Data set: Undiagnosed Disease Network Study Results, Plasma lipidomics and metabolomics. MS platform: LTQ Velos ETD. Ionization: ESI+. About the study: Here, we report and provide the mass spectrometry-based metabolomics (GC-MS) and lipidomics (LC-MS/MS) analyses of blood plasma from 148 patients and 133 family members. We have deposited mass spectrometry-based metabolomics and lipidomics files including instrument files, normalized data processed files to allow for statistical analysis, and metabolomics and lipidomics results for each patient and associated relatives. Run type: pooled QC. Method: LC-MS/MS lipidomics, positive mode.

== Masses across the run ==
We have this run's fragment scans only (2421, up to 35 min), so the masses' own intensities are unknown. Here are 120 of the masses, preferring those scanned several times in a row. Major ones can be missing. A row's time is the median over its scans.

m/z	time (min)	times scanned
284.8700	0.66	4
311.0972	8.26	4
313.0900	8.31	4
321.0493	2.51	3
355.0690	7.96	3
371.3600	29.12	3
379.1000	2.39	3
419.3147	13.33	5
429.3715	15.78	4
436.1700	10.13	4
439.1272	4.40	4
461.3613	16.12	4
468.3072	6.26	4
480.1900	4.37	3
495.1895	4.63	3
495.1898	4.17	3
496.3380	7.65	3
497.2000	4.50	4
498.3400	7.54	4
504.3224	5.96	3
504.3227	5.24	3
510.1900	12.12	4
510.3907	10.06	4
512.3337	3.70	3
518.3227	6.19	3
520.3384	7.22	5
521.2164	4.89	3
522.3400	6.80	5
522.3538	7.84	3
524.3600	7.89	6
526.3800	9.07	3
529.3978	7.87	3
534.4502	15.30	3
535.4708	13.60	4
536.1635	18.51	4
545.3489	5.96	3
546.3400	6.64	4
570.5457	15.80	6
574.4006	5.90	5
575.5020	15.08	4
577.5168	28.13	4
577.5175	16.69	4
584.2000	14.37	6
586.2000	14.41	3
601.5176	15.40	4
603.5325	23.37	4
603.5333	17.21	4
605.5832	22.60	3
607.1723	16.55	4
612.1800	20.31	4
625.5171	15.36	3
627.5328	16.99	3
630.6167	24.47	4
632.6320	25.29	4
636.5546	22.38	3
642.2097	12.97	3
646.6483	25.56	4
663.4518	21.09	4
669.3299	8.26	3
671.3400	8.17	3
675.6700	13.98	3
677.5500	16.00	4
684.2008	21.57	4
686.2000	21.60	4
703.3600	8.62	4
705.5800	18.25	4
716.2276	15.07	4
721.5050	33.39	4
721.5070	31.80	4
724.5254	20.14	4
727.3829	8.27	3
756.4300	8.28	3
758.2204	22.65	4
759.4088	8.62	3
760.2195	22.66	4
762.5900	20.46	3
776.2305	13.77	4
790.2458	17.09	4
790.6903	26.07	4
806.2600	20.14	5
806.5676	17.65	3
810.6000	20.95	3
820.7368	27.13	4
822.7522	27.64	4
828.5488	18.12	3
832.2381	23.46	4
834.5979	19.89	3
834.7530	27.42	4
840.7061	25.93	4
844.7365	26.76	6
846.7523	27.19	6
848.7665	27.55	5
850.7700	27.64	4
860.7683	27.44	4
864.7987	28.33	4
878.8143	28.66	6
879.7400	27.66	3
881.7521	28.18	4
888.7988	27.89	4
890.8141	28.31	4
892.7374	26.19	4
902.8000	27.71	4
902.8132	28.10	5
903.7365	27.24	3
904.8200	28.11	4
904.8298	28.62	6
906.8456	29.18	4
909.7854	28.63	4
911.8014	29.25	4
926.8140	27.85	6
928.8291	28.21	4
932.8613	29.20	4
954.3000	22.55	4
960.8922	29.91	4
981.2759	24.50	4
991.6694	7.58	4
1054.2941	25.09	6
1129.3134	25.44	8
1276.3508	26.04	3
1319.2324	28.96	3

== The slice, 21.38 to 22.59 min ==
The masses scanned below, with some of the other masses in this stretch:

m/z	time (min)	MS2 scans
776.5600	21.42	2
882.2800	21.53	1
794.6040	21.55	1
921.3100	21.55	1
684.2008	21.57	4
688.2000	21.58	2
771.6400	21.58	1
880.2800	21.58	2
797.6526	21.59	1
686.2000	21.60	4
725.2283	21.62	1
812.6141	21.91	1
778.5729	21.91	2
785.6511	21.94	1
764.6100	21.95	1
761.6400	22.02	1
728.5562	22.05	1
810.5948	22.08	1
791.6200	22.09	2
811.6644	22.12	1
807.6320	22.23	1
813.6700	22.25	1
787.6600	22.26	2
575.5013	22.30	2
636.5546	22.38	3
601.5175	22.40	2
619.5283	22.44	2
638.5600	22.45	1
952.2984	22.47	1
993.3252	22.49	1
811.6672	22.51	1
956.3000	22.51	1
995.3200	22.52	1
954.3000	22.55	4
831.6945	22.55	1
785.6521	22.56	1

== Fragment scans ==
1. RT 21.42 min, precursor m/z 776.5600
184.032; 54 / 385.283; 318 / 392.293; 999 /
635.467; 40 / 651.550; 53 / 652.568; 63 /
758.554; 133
Ion formula probably C45H79NO7P+. A better scan would help confirm this. (p = 0.64).
Peaks:
652.568 = C43H74NO3+
392.293 = C20H43NO4P+

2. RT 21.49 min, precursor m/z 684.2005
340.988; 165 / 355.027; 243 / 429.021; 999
Reads as siloxane background ion. A better scan would help confirm this. (p = 0.93)

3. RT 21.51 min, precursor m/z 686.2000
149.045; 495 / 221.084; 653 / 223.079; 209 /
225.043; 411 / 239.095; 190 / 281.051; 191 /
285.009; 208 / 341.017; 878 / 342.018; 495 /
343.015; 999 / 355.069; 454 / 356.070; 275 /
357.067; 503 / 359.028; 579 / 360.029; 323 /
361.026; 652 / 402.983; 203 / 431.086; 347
Small ions: 149.045 C5H9O5+.

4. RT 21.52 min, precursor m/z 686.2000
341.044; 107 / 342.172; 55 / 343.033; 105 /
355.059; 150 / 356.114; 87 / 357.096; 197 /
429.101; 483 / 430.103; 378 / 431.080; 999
Reads as siloxane background ion. A better scan would help confirm this. (p = 0.93)

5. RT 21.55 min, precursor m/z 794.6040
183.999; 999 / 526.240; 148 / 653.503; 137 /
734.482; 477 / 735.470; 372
Ion formula probably C46H85NO7P+. A better scan would help confirm this. Some main peaks are unassigned, so the spectrum may be mixed.

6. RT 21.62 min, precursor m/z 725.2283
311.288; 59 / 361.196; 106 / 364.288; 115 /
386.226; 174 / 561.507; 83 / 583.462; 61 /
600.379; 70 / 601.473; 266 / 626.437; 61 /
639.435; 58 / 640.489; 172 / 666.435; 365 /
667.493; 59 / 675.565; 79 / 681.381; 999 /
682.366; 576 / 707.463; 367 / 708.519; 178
Ion formula probably C33H41O18+. A better scan would help confirm this. Some main peaks are unassigned, so the spectrum may be mixed.

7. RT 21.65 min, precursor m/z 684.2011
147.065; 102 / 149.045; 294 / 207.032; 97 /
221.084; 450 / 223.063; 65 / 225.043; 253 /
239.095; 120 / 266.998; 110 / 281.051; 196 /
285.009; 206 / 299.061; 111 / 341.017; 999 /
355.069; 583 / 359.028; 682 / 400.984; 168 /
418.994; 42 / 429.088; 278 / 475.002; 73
Small ions: 149.045 C5H9O5+, 147.065 C6H11O4+.

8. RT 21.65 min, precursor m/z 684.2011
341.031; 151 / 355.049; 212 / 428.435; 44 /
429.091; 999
Reads as siloxane background ion. A better scan would help confirm this. (p = 0.93)

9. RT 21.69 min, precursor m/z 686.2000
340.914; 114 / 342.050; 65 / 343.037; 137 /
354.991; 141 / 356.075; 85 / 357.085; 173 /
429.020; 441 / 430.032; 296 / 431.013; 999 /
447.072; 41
Reads as siloxane background ion. A better scan would help confirm this. (p = 0.93)

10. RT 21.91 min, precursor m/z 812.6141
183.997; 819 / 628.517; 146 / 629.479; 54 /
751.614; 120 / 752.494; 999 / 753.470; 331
Ion formula probably C46H87NO8P+. A better scan would help confirm this. Some main peaks are unassigned, so the spectrum may be mixed.

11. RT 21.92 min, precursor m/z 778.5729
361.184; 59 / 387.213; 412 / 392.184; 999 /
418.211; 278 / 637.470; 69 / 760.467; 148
Ion formula C45H81NO7P+; adduct and structure open. A better scan would help confirm this. (p = 0.96).
Peaks:
418.211 = C20H35O7P+•

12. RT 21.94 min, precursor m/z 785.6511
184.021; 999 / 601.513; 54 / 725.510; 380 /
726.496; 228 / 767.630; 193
Ion formula probably C45H90N2O6P+. Some main peaks are unassigned, so the spectrum may be mixed.

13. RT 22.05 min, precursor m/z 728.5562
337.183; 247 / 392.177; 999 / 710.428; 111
Ion formula probably C41H79NO7P+. A better scan would help confirm this.

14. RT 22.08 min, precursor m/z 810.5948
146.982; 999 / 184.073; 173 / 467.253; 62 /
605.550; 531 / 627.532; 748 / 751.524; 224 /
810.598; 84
Ion formula C44H86NNaO8P+; adduct and structure open. A better scan would help confirm this. (p = 0.91).
Peaks:
810.598 = C44H86NNaO8P+ precursor
751.524 = C41H77NaO8P+
605.550 = C39H73O4+
467.253 = C23H41NaO6P+
146.982 = C2H5NaO4P+

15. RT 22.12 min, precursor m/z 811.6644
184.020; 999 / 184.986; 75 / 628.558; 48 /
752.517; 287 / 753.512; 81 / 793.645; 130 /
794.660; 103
Ion formula probably C47H92N2O6P+. A better scan would help confirm this.

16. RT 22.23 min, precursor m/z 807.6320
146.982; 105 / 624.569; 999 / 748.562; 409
A weak lead: SM 40:2;O2, C45H89N2O6P, [M+Na]+. (p = 0.51).
Peaks:
748.562 = C42H80NNaO6P+
146.982 = C2H5NaO4P+

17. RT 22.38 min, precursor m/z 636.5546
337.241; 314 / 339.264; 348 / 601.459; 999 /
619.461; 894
Ion formula probably C39H74NO5+. A better scan would help confirm this. Some main peaks are unassigned, so the spectrum may be mixed.

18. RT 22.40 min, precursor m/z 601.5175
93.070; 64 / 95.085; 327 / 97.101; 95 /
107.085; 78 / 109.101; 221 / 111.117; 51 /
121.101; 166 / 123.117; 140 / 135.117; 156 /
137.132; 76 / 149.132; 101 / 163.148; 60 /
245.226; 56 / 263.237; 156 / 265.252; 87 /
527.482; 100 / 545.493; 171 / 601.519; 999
Ion formula probably C39H69O4+. (p = 0.85).
Peaks:
601.519 = C39H69O4+ precursor
545.493 = C36H65O3+
527.482 = C36H63O2+
265.252 = C18H33O+
263.237 = C18H31O+
245.226 = C18H29+
163.148 = C12H19+
149.132 = C11H17+
137.132 = C10H17+
135.117 = C10H15+
123.117 = C9H15+
121.101 = C9H13+
111.117 = C8H15+
109.101 = C8H13+
107.085 = C8H11+
97.101 = C7H13+
95.085 = C7H11+
93.070 = C7H9+

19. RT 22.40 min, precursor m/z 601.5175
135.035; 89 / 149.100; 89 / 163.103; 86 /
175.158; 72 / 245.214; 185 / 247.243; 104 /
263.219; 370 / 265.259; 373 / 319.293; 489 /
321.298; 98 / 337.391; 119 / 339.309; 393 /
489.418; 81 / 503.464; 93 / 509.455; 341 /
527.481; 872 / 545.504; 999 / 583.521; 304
Ion formula probably C39H69O4+. A better scan would help confirm this. Some main peaks are unassigned, so the spectrum may be mixed.

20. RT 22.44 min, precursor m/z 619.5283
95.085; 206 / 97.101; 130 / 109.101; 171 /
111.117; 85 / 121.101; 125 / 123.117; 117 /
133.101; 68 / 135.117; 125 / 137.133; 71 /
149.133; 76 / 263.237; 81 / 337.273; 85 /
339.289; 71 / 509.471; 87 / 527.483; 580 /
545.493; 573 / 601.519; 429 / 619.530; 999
Ion C39H71O5+, likely [M+H]+ of C39H70O5; structure open. (p = 0.85).
Peaks:
619.530 = C39H71O5+ precursor
601.519 = C39H69O4+
545.493 = C36H65O3+
527.483 = C36H63O2+
509.471 = C36H61O+
339.289 = C21H39O3+
337.273 = C21H37O3+
263.237 = C18H31O+
149.133 = C11H17+
137.133 = C10H17+
135.117 = C10H15+
133.101 = C10H13+
123.117 = C9H15+
121.101 = C9H13+
111.117 = C8H15+
109.101 = C8H13+
97.101 = C7H13+
95.085 = C7H11+

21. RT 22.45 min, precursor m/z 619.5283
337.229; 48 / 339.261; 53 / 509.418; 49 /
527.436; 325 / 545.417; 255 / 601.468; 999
Ion formula probably C39H71O5+. This ion alone may not settle the call. Some main peaks are unassigned, so the spectrum may be mixed.

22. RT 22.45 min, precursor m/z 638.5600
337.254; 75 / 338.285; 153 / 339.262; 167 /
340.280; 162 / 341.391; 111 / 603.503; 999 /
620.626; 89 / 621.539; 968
Reads as inorganic or metal-containing ion. (p = 0.80)

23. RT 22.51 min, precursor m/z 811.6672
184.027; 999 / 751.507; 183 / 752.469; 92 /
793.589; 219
Ion formula probably C47H92N2O6P+. A better scan would help confirm this.

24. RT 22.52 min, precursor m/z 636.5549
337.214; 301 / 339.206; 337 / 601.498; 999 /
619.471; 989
Comes out with scan 20, and together they fit one molecule, C39H70O5, as [M+H]+ there and [M+NH4]+ here. The ion is then C39H74NO5+.

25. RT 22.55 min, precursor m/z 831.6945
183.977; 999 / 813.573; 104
Ion C47H96N2O7P+, likely [M+H]+ of C47H95N2O7P; structure open. A better scan would help confirm this. (p = 0.75)

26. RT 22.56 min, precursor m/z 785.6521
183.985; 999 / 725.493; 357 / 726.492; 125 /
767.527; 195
Ion formula probably C45H90N2O6P+. A better scan would help confirm this. Some main peaks are unassigned, so the spectrum may be mixed.

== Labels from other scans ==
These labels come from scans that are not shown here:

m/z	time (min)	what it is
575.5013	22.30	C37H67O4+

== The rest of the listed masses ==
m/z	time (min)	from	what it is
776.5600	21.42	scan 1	tentatively C45H79NO7P+
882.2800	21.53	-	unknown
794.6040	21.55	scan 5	tentatively C46H85NO7P+ (the spectrum may be mixed)
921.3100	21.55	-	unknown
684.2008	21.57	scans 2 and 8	probably a siloxane background ion
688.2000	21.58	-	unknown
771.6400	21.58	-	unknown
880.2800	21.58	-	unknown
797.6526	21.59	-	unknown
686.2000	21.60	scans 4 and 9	probably a siloxane background ion
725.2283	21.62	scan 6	tentatively C33H41O18+ (the spectrum may be mixed)
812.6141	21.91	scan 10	tentatively C46H87NO8P+ (the spectrum may be mixed)
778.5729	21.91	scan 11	probably C45H81NO7P+
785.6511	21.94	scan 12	tentatively C45H90N2O6P+ (the spectrum may be mixed)
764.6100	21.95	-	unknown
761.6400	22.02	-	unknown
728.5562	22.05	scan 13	tentatively C41H79NO7P+
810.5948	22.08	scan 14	probably C44H86NNaO8P+
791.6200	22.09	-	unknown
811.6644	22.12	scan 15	tentatively C47H92N2O6P+
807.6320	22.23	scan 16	tentatively SM 40:2;O2, C45H89N2O6P [M+Na]+
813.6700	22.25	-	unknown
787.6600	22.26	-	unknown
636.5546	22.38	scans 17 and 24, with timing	probably [M+NH4]+ of the molecule that gives 619.5283 (C39H70O5)
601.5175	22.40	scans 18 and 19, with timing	probably [M+H-H2O]+ of the molecule that gives 619.5283 (C39H70O5)
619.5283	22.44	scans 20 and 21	probably C39H70O5 [M+H]+
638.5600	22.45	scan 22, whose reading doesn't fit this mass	unknown
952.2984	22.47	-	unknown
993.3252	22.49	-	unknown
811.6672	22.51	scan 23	tentatively C47H92N2O6P+
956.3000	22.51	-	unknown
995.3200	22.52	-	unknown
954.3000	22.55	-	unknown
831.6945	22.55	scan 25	probably C47H95N2O7P [M+H]+
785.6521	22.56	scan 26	tentatively C45H90N2O6P+ (the spectrum may be mixed)

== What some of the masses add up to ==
- At 22.44 min, 3 masses probably come from one molecule, C39H70O5: 619.5283 [M+H]+, 636.5546 [M+NH4]+ and 601.5175 [M+H-H2O]+.